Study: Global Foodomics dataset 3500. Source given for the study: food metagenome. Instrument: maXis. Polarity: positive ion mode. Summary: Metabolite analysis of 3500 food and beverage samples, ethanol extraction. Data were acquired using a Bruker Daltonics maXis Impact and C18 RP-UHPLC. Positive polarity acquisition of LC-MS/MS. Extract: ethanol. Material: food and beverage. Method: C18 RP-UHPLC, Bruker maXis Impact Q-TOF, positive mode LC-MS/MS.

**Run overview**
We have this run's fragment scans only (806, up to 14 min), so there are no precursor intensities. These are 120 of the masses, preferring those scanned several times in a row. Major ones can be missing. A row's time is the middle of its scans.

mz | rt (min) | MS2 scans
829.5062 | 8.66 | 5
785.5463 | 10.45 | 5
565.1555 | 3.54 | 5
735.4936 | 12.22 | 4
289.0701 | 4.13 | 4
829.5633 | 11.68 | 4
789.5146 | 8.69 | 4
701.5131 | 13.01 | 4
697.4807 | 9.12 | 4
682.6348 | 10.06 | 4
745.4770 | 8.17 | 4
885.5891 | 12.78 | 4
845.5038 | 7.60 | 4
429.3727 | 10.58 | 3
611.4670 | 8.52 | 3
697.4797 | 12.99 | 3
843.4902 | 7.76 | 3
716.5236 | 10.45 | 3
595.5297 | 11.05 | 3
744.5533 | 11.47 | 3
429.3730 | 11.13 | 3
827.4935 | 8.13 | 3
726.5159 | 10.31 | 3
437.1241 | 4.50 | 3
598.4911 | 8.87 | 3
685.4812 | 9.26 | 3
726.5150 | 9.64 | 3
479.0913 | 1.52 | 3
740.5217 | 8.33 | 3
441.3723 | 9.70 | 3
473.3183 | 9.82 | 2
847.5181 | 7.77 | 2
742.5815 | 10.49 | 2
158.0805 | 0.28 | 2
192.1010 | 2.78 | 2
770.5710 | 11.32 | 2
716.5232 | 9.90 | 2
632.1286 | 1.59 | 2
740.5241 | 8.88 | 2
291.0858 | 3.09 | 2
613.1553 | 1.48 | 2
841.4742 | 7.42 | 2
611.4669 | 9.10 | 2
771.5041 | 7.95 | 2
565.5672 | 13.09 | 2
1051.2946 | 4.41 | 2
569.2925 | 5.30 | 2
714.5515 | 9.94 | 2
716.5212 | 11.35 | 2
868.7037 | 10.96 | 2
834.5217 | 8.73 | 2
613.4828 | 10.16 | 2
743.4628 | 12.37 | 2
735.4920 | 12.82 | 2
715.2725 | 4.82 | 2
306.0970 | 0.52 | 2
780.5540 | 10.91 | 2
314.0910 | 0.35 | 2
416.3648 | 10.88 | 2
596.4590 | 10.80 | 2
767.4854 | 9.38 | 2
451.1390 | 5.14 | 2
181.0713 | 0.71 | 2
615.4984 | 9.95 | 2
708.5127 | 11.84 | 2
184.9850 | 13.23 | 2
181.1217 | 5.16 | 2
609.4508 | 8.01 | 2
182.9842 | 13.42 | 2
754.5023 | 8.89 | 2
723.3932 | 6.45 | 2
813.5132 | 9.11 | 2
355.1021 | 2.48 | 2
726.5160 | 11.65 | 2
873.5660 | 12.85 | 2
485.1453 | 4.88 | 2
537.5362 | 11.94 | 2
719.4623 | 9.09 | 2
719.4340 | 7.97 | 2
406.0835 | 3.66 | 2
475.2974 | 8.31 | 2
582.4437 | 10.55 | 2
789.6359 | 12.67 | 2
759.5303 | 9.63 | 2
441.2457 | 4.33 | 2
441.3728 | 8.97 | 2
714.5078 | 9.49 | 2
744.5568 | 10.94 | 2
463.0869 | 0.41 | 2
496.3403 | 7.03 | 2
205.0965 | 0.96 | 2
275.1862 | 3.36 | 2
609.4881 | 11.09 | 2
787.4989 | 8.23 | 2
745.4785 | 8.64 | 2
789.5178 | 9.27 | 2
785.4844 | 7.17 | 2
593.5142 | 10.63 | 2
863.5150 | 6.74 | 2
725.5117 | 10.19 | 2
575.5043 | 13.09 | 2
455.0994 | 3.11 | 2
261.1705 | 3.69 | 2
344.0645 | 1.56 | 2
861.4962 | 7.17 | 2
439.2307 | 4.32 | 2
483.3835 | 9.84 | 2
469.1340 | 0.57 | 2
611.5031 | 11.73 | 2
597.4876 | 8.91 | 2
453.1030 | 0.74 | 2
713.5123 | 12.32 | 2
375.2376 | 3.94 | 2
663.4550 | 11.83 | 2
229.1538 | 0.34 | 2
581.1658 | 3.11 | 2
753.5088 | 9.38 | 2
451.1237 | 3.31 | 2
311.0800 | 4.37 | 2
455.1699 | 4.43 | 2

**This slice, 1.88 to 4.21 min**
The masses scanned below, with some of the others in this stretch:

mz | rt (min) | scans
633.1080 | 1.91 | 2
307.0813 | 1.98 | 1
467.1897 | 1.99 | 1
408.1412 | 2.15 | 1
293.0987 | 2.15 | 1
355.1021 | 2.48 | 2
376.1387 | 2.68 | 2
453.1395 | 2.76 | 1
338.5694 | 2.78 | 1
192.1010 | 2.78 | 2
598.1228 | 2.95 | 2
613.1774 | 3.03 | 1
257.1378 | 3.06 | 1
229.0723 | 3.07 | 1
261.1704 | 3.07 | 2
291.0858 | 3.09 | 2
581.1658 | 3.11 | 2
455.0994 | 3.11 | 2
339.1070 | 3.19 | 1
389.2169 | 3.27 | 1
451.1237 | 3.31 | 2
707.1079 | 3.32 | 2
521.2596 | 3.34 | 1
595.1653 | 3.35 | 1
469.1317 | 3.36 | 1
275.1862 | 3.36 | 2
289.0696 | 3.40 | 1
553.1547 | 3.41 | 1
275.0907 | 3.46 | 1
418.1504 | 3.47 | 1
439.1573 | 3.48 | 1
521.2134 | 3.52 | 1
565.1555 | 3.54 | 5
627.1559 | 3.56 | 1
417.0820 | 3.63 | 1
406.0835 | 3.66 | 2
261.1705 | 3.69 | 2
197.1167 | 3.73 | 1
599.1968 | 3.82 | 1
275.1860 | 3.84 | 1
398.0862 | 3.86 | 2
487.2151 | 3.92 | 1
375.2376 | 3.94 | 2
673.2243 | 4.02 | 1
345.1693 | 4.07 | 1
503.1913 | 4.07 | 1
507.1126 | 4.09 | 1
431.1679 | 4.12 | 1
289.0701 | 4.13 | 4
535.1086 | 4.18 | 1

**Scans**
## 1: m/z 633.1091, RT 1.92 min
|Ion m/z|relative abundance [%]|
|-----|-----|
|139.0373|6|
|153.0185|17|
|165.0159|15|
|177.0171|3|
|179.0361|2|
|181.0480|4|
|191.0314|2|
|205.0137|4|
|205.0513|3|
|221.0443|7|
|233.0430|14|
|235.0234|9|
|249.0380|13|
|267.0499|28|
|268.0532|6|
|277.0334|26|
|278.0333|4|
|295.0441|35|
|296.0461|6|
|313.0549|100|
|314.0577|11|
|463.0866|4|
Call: C28H25O17+; most likely C28H24O17 as [M+H]+. No structure assigned. Confidence 0.96.
Structure candidates for C28H24O17 [M+H]+, most likely first: O=C(OC1Cc2c(O)cc3c(c2OC1c1cc(O)c(O)c(O)c1)C1(O)C(=O)OC(C(O)CO)C1(O)O3)c1cc(O)c(O)c(O)c1 0.37; O=C1OC(C(O)COc2c(O)cc(O)c3c2OC(c2cc(O)c(O)c(O)c2)C(OC(=O)c2cc(O)c(O)c(O)c2)C3)C(O)=C1O 0.03; something else 0.60
Peaks: 139.0373 C7H7O3+; 153.0185 C7H5O4+; 181.0480 C9H9O4+; 221.0443 C11H9O5+; 233.0430 C12H9O5+; 235.0234 C11H7O6+; 249.0380 C12H9O6+; 267.0499 C12H11O7+; 277.0334 C13H9O7+; 295.0441 C13H11O8+; 313.0549 C13H13O9+; 463.0866 C21H19O12+

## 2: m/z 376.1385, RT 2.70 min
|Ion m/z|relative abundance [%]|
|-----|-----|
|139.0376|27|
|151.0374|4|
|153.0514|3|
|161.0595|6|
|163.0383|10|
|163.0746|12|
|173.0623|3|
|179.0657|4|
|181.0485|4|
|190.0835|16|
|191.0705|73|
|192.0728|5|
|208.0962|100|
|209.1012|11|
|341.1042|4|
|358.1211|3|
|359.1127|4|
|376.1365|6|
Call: C19H22NO7+; most likely C19H21NO7 as [M+H]+. No structure assigned. Confidence 0.99. Likely class: Flavonoids.
Peaks: 139.0376 C7H7O3+; 161.0595 C10H9O2+; 163.0383 C9H7O3+; 163.0746 C10H11O2+; 191.0705 C11H11O3+; 208.0962 C11H14NO3+; 376.1365 C19H22NO7+ (precursor)

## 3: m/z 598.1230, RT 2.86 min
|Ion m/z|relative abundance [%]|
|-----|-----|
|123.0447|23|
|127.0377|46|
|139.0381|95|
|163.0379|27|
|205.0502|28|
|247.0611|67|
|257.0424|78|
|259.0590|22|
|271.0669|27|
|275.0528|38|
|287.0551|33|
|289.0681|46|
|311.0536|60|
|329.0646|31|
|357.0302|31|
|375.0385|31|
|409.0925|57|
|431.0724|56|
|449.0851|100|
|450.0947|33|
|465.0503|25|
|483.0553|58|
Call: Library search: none. Tentative formulas, best first: C28H24NO14+, score 0.10. Fragments with one fitting formula: 123.0447 C7H7O2+.

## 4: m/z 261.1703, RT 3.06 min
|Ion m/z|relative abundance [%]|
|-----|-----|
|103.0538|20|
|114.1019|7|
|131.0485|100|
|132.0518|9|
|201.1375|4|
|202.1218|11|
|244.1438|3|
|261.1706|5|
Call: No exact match. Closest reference: Coumaroyl agmatine, NC(N)=NCCCCNC(=O)C=Cc1ccc(O)cc1 ([M+H]+ 277.1659), shifted by -15.9949 (-O). So [M+H]+ of C14H20N4O. Probably one oxygen fewer (a deoxy form); the site is not known.
Peaks: 103.0538 C8H7+; 114.1019 C5H12N3+; 131.0485 C9H7O+; 201.1375 C13H17N2+ (CH4N2O lost); 202.1218 C13H16NO+ (CH5N3 lost); 244.1438 C14H18N3O+ (NH3 lost); 261.1706 C14H21N4O+ (precursor)

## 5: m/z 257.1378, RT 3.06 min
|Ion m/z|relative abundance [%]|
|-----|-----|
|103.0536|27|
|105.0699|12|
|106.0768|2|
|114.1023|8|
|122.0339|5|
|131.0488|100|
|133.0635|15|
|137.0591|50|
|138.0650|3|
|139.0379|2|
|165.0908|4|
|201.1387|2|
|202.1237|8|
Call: C13H21O5+; most likely C13H20O5 as [M+H]+. No structure assigned. Confidence 0.97.
Structure candidates for C13H20O5 [M+H]+, most likely first: 2-[4-(3-Hydroxypropyl)-2-methoxyphenoxy]-1,3-propanediol, COc1cc(CCCO)ccc1OC(CO)CO 0.38; COc1cc(CCC(O)CC(O)CO)ccc1O (in silico) 0.07; 6-(3-hydroxy-4-methoxyphenyl)hexane-1,2,4-triol, COc1ccc(CCC(O)CC(O)CO)cc1O 0.03; something else 0.52
Peaks: 103.0536 C8H7+; 105.0699 C8H9+; 131.0488 C9H7O+; 133.0635 C9H9O+; 137.0591 C8H9O2+

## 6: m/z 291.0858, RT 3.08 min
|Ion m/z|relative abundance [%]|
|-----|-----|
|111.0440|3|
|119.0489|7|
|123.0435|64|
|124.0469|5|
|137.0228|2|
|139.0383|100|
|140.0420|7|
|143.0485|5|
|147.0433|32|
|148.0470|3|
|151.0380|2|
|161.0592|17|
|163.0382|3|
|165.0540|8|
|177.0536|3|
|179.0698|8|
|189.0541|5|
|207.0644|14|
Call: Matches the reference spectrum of epicatechin. Formula C15H14O6, ion [M+H]+, structure Oc1cc(O)c2c(c1)OC(c1ccc(O)c(O)c1)C(O)C2. The spectrum does not separate it from 3`,4,4`,5,7-Pentahydroxyflavan (Oc1cc(O)c2c(c1)OC(c1ccc(O)c(O)c1)CC2O). (Phenylpropanoids and polyketides / Flavonoids).
Peaks: 111.0440 C6H7O2+; 119.0489 C8H7O+; 123.0435 C7H7O2+; 137.0228 C7H5O3+; 139.0383 C7H7O3+; 143.0485 C10H7O+; 147.0433 C9H7O2+; 151.0380 C8H7O3+; 161.0592 C10H9O2+; 163.0382 C9H7O3+; 165.0540 C9H9O3+; 177.0536 C10H9O3+; 179.0698 C10H11O3+; 189.0541 C11H9O3+; 207.0644 C11H11O4+ (C4H4O2 lost)

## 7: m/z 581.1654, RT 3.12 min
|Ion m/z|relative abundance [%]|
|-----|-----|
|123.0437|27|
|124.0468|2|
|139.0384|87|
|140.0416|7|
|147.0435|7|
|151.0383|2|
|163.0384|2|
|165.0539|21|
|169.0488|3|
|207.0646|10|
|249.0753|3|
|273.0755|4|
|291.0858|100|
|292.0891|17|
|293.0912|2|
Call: Comes out with scan 6, and the two masses fit one molecule, C15H14O6, as [M+H]+ there and [2M+H]+ here. So this ion is probably C30H29O12+.
Peaks: 123.0437 C7H7O2+; 139.0384 C7H7O3+; 147.0435 C9H7O2+; 165.0539 C9H9O3+; 207.0646 C11H11O4+; 273.0755 C15H13O5+; 291.0858 C15H15O6+

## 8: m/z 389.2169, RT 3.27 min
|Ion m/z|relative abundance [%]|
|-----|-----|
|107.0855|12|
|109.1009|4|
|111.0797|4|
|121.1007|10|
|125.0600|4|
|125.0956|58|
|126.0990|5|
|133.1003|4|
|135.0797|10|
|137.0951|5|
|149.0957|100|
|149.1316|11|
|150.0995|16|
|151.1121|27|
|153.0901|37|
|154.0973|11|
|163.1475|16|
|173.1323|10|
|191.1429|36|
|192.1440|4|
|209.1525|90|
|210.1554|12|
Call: C19H33O8+; most likely C19H32O8 as [M+H]+. No structure assigned. Confidence 0.99. Likely class: Fatty Acyls.
Peaks: 107.0855 C8H11+; 109.1009 C8H13+; 111.0797 C7H11O+; 121.1007 C9H13+; 125.0600 C7H9O2+; 125.0956 C8H13O+; 133.1003 C10H13+; 135.0797 C9H11O+; 137.0951 C9H13O+; 149.0957 C10H13O+; 149.1316 C11H17+; 151.1121 C10H15O+; 153.0901 C9H13O2+; 163.1475 C12H19+; 173.1323 C13H17+; 191.1429 C13H19O+; 209.1525 C13H21O2+

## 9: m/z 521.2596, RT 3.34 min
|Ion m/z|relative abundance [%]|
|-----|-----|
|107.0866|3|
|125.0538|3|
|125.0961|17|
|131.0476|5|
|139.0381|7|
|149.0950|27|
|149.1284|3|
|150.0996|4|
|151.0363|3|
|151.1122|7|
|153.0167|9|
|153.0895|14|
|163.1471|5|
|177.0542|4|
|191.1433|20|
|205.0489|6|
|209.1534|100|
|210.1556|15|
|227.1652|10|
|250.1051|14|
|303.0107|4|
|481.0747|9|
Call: C24H41O12+; most likely C24H40O12 as [M+H]+. No structure assigned. Confidence 0.94. Likely class: Fatty Acyls.
Structure candidates for C24H40O12 [M+H]+, most likely first: CC1=CC(=O)CC(C)(C)C1(O)CCC(C)OC1OC(COC2OC(CO)C(O)C2O)C(O)C(O)C1O 0.20; CC(C=CC1(O)C(C)CC(=O)CC1(C)C)OC1OC(COC2OCC(O)C(O)C2O)C(O)C(O)C1O 0.05; 7,8-Dihydrovomifoliol 9-[apiosyl-(1->6)-glucoside], CC1=CC(=O)CC(C)(C)C1(O)CCC(C)OC1OC(COC2OCC(O)(CO)C2O)C(O)C(O)C1O 0.03; something else 0.72
Peaks: 125.0961 C8H13O+; 131.0476 C9H7O+; 139.0381 C7H7O3+; 149.0950 C10H13O+; 151.1122 C10H15O+; 153.0167 C7H5O4+; 153.0895 C9H13O2+; 163.1471 C12H19+; 191.1433 C13H19O+; 205.0489 C11H9O4+; 209.1534 C13H21O2+; 227.1652 C13H23O3+

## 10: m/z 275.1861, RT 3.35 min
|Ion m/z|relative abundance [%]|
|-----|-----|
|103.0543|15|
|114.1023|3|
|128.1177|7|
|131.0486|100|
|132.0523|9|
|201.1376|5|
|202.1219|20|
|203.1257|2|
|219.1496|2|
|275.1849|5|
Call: C15H23N4O+; most likely C15H22N4O as [M+H]+. No structure assigned. Confidence 0.94.
Structure candidates for C15H22N4O [M+H]+, most likely first: CNC(=N)NCCCCNC(=O)C=Cc1ccccc1 (in silico) 0.22; something else 0.78
Peaks: 103.0543 C8H7+; 128.1177 C6H14N3+; 131.0486 C9H7O+; 201.1376 C13H17N2+ (C2H6N2O lost); 202.1219 C13H16NO+ (C2H7N3 lost); 275.1849 C15H23N4O+ (precursor)

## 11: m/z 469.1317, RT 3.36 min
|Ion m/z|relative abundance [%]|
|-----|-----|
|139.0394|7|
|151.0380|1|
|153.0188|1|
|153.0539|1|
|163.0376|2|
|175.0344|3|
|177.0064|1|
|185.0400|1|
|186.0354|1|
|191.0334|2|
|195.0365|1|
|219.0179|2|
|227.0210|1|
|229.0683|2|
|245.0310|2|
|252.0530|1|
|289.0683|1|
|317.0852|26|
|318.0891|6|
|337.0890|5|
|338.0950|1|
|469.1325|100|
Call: C19H26NaO12+; most likely C19H26O12 as [M+Na]+. No structure assigned. Confidence 0.94.
Peaks: 139.0394 C7H7O3+; 151.0380 C8H7O3+; 153.0188 C7H5O4+; 153.0539 C8H9O3+; 163.0376 C9H7O3+; 175.0344 C8H8NaO3+; 185.0400 C6H10NaO5+; 191.0334 C10H7O4+; 289.0683 C13H14NaO6+; 337.0890 C14H18NaO8+; 469.1325 C19H26NaO12+ (precursor)

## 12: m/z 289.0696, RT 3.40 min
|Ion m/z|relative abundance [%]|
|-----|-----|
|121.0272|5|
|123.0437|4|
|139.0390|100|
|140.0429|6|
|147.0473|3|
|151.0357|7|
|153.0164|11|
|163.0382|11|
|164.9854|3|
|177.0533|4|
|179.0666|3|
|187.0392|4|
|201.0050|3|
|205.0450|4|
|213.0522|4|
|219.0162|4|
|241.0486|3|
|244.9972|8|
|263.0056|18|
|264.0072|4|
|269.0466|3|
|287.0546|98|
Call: C15H13O6+; most likely C15H12O6 as [M+H]+. No structure assigned. Confidence 0.93.
Structure candidates, most likely first: 4-(5,7-dihydroxy-2H-chromen-3-yl)benzene-1,2,3-triol, Oc1cc(O)c2c(c1)OCC(c1ccc(O)c(O)c1O)=C2 as [M+H]+ 0.07; Oc1ccc2c(c1)OC1c3c(O)cc(O)cc3OC2C1O as [M+H]+ 0.05; Epigallocatechin, Oc1cc(O)c2c(c1)OC(c1cc(O)c(O)c(O)c1)C(O)C2 as [M+H-H2O]+ 0.04; 2-(3,4-dihydroxyphenyl)-4H-chromene-4,5,7-triol, Oc1cc(O)c2c(c1)OC(c1ccc(O)c(O)c1)=CC2O as [M+H]+ 0.03; something else 0.81
Peaks: 121.0272 C7H5O2+; 123.0437 C7H7O2+; 139.0390 C7H7O3+; 153.0164 C7H5O4+; 163.0382 C9H7O3+; 213.0522 C13H9O3+ (C2H4O3 lost)

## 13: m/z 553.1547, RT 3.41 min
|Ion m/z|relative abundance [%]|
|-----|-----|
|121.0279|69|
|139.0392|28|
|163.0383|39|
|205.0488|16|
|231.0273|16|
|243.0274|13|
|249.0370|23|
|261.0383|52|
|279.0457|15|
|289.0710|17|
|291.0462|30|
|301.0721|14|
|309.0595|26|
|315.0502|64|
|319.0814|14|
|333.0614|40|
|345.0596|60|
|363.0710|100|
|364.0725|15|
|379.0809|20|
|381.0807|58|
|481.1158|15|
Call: C25H29O14+; most likely C25H28O14 as [M+H]+. No structure assigned. Confidence 0.96.
Peaks: 121.0279 C7H5O2+; 139.0392 C7H7O3+; 163.0383 C9H7O3+; 205.0488 C11H9O4+; 231.0273 C12H7O5+; 243.0274 C13H7O5+; 249.0370 C12H9O6+; 261.0383 C13H9O6+; 289.0710 C15H13O6+; 291.0462 C14H11O7+; 301.0721 C16H13O6+; 309.0595 C14H13O8+; 315.0502 C16H11O7+; 319.0814 C16H15O7+; 333.0614 C16H13O8+; 345.0596 C17H13O8+; 363.0710 C17H15O9+; 381.0807 C17H17O10+

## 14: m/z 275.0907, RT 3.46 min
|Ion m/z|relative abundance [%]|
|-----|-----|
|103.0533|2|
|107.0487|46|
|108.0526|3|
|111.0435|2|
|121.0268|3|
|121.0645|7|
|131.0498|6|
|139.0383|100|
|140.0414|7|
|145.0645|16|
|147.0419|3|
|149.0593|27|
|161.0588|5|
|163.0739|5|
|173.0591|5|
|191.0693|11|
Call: Neutral formula C15H14O5 ([M+H]+); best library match Afzelechin, SMILES Oc1ccc(C2Oc3cc(O)cc(O)c3CC2O)cc1. Class: Phenylpropanoids and polyketides > Flavonoids.
Peaks: 103.0533 C8H7+; 107.0487 C7H7O+ hydroxybenzyl; 111.0435 C6H7O2+; 121.0645 C8H9O+; 139.0383 C7H7O3+; 145.0645 C10H9O+; 149.0593 C9H9O2+; 161.0588 C10H9O2+; 163.0739 C10H11O2+; 173.0591 C11H9O2+; 191.0693 C11H11O3+ (C4H4O2 lost)

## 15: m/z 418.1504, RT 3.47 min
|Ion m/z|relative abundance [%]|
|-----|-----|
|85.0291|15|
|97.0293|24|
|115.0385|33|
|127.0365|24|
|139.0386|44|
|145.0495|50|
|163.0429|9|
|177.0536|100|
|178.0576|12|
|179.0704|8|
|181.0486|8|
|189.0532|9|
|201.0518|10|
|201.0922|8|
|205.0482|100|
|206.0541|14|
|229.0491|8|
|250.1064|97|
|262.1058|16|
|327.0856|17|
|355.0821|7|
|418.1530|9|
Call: Tentative: N-ethyl-2-pyrrolidinone substituted flavan-3-ols (three hydroxy groups on B-ring) (C21H23NO8, [M+H]+), CCN1C(=O)CCC1c1c(O)cc(O)c2c1OC(c1cc(O)c(O)c(O)c1)C(O)C2, or a close isomer. Class: Flavonoids.
Peaks: 139.0386 C7H7O3+; 177.0536 C10H9O3+; 189.0532 C11H9O3+; 205.0482 C11H9O4+; 250.1064 C13H16NO4+; 418.1530 C21H24NO8+ (precursor)

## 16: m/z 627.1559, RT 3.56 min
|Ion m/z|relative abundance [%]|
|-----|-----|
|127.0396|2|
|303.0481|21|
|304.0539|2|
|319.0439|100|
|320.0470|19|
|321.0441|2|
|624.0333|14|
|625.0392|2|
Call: Composition C27H31O17+; not identified further. Confidence 1.00. Likely class: Flavonoids.
Peaks: 303.0481 C15H11O7+; 319.0439 C15H11O8+

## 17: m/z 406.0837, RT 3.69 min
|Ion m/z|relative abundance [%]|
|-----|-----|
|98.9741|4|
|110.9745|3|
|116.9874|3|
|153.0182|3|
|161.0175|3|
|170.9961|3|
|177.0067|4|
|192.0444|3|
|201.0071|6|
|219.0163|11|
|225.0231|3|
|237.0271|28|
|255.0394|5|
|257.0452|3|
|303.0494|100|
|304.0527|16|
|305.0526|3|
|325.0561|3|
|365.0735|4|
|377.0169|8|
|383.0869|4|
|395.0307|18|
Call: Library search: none. Tentative formulas, best first: C12H24NO10S2+, score 0.09; C21H16N3O4S+, score 0.09.

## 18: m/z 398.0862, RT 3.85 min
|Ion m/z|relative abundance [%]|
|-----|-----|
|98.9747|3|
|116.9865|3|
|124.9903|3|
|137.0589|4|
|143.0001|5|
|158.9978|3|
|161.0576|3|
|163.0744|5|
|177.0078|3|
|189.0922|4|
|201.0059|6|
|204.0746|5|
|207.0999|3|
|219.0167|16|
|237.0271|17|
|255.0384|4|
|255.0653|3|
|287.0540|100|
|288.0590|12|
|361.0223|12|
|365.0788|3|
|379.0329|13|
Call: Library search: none. Tentative formulas, best first: C12H20N3O10S+, score 0.10.

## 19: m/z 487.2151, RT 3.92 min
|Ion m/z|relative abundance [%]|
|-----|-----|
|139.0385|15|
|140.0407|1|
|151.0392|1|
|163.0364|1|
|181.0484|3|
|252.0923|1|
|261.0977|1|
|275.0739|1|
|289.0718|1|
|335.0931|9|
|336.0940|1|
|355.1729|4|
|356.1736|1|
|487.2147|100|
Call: C21H36NaO11+; most likely C21H36O11 as [M+Na]+. No structure assigned. Confidence 0.98.
Peaks: 139.0385 C7H7O3+; 151.0392 C8H7O3+; 163.0364 C7H8NaO3+; 181.0484 C9H9O4+; 261.0977 C11H17O7+; 487.2147 C21H36NaO11+ (precursor)

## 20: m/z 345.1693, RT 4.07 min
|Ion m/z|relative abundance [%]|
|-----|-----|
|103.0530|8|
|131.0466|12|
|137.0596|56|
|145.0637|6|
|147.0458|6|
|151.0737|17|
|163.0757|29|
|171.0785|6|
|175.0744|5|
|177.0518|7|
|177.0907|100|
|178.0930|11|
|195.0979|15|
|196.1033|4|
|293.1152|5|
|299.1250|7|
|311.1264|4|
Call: C20H25O5+; most likely C20H24O5 as [M+H]+. No structure assigned. Confidence 0.92.
Peaks: 103.0530 C8H7+; 137.0596 C8H9O2+; 145.0637 C10H9O+; 151.0737 C9H11O2+; 163.0757 C10H11O2+; 171.0785 C12H11O+; 175.0744 C11H11O2+; 177.0907 C11H13O2+; 293.1152 C19H17O3+; 299.1250 C18H19O4+ (C2H6O lost); 311.1264 C19H19O4+

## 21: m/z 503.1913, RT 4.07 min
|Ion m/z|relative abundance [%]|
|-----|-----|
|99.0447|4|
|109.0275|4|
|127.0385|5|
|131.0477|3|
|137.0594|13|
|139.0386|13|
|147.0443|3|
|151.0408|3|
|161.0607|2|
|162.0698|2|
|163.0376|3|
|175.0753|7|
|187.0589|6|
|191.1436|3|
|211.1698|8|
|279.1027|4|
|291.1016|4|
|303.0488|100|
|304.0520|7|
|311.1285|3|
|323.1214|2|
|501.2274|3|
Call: [M+H-H2O]+ of C26H32O11; a weak lead is Dehydrodiconiferyl alcohol 4-O-beta-D-glucopyranoside, COc1cc(C2Oc3c(OC)cc(C=CCO)cc3C2CO)ccc1OC1OC(CO)C(O)C(O)C1O or something close to it. Confidence 0.59. Likely class: 2-arylbenzofuran flavonoids. This scan alone may not settle the call.
Peaks: 127.0385 C6H7O3+; 137.0594 C8H9O2+; 139.0386 C7H7O3+; 175.0753 C11H11O2+; 187.0589 C8H11O5+; 211.1698 C13H23O2+; 303.0488 C15H11O7+

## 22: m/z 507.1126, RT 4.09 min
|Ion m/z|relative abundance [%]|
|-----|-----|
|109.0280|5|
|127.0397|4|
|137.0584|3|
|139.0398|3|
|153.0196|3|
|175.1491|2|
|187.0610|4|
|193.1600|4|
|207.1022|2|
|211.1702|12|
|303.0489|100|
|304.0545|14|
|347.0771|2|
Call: C23H22O13, [M+H]+: Quercetin-3-O-glucosyl-6''-acetate or an isomer (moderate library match). CC(=O)OCC1OC(Oc2c(-c3ccc(O)c(O)c3)oc3cc(O)cc(O)c3c2=O)C(O)C(O)C1O. Belongs to Flavonoids.
Peaks: 109.0280 C6H5O2+; 127.0397 C6H7O3+; 187.0610 C8H11O5+; 303.0489 C15H11O7+

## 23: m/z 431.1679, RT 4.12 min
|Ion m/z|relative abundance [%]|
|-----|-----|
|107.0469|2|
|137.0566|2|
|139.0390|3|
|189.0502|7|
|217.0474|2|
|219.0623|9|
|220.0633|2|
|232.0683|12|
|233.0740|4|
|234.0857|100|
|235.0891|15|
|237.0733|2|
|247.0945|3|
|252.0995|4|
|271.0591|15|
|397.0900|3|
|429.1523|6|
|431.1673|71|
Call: C21H28NaO8+; most likely C21H28O8 as [M+Na]+. No structure assigned. Confidence 0.96.
Structure candidates for C21H28O8 [M+Na]+, most likely first: COc1cc(C(O)C(CO)Oc2c(OC)cc(CCCO)cc2OC)ccc1O 0.46; COc1ccc(C(O)C(CO)Oc2c(OC)cc(C(C)O)cc2OC)cc1OC 0.06; something else 0.48
Peaks: 189.0502 C9H10NaO3+; 219.0623 C10H12NaO4+; 271.0591 C13H12NaO5+; 431.1673 C21H28NaO8+ (precursor)

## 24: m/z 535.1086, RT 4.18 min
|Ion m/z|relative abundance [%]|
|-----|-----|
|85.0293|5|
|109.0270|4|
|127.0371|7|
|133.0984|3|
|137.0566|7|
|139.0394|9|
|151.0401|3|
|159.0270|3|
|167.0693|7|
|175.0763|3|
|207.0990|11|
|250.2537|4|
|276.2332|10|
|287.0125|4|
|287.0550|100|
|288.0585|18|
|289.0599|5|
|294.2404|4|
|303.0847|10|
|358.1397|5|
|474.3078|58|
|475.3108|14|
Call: C24H23O14+; most likely C24H22O14 as [M+H]+. No structure assigned. Confidence 0.93.
Structure candidates for C24H22O14 [M+H]+, most likely first: UNII-Y21Y84KXUM, O=C(O)CC(=O)OCC1OC(Oc2c(-c3ccc(O)cc3)oc3cc(O)cc(O)c3c2=O)C(O)C(O)C1O 0.10; O=C(O)CC(=O)OC1C(O)C(CO)OC(Oc2c(-c3ccc(O)cc3)oc3cc(O)cc(O)c3c2=O)C1O 0.05; O=C(O)CC(=O)OC1C(CO)OC(Oc2c(-c3ccc(O)cc3)oc3cc(O)cc(O)c3c2=O)C(O)C1O 0.04; something else 0.81
Peaks: 85.0293 C4H5O2+; 127.0371 C6H7O3+; 139.0394 C7H7O3+; 167.0693 C9H11O3+; 207.0990 C12H15O3+; 287.0550 C15H11O6+; 303.0847 C16H15O6+

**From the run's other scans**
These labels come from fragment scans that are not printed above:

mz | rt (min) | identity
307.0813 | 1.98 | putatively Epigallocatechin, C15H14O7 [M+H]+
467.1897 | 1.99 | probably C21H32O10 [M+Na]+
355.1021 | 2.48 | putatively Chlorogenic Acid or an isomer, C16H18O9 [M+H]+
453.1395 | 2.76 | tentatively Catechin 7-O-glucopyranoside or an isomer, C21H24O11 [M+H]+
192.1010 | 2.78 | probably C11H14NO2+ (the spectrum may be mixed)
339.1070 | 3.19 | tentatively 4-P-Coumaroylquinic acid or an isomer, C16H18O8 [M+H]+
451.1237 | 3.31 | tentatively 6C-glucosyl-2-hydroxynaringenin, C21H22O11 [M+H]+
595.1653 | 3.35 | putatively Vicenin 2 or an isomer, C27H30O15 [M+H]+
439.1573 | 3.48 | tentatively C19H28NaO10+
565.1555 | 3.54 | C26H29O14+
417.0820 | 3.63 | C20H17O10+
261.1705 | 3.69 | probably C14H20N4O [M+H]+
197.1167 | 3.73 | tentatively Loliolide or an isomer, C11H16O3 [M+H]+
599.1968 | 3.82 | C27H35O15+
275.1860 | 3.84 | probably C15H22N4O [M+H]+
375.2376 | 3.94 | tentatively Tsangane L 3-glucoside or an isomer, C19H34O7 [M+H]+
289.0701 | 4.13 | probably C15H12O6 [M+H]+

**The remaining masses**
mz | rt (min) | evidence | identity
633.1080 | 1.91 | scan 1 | probably C28H24O17 [M+H]+
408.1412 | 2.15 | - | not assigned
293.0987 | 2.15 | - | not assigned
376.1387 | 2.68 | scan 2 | probably C19H21NO7 [M+H]+
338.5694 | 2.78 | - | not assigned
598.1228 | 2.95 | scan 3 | not assigned
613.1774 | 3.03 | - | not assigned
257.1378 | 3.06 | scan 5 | probably C13H20O5 [M+H]+
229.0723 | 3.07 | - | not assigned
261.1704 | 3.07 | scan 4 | probably C14H20N4O [M+H]+
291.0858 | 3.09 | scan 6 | putatively epicatechin or an isomer, C15H14O6 [M+H]+
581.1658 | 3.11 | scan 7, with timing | probably [2M+H]+ of the molecule that gives 291.0858 (putatively epicatechin or an isomer)
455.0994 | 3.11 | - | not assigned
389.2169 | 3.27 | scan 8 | probably C19H32O8 [M+H]+
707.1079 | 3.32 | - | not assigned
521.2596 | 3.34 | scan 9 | probably C24H40O12 [M+H]+
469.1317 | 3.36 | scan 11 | probably C19H26O12 [M+Na]+
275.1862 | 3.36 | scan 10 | probably C15H22N4O [M+H]+
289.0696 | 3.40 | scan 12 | probably C15H12O6 [M+H]+
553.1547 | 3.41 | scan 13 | probably C25H28O14 [M+H]+
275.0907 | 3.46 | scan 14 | putatively Afzelechin, C15H14O5 [M+H]+
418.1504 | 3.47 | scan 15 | tentatively N-ethyl-2-pyrrolidinone substituted flavan-3-ols (three hydroxy groups on B-ring) or an isomer, C21H23NO8 [M+H]+
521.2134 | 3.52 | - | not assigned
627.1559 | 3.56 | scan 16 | C27H31O17+
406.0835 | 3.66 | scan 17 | not assigned
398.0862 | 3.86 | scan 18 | not assigned
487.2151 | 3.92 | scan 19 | probably C21H36O11 [M+Na]+
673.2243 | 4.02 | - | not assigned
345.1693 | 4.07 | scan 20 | probably C20H24O5 [M+H]+
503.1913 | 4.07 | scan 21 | tentatively Dehydrodiconiferyl alcohol 4-O-beta-D-glucopyranoside or an isomer, C26H32O11 [M+H-H2O]+
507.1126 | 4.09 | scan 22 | tentatively Quercetin-3-O-glucosyl-6''-acetate or an isomer, C23H22O13 [M+H]+
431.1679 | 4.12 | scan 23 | probably C21H28O8 [M+Na]+
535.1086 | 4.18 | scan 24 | probably C24H22O14 [M+H]+

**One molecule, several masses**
- At 3.09 min, 2 masses probably come from one molecule, putatively epicatechin or an isomer (C15H14O6): 291.0858 [M+H]+ and 581.1658 [2M+H]+.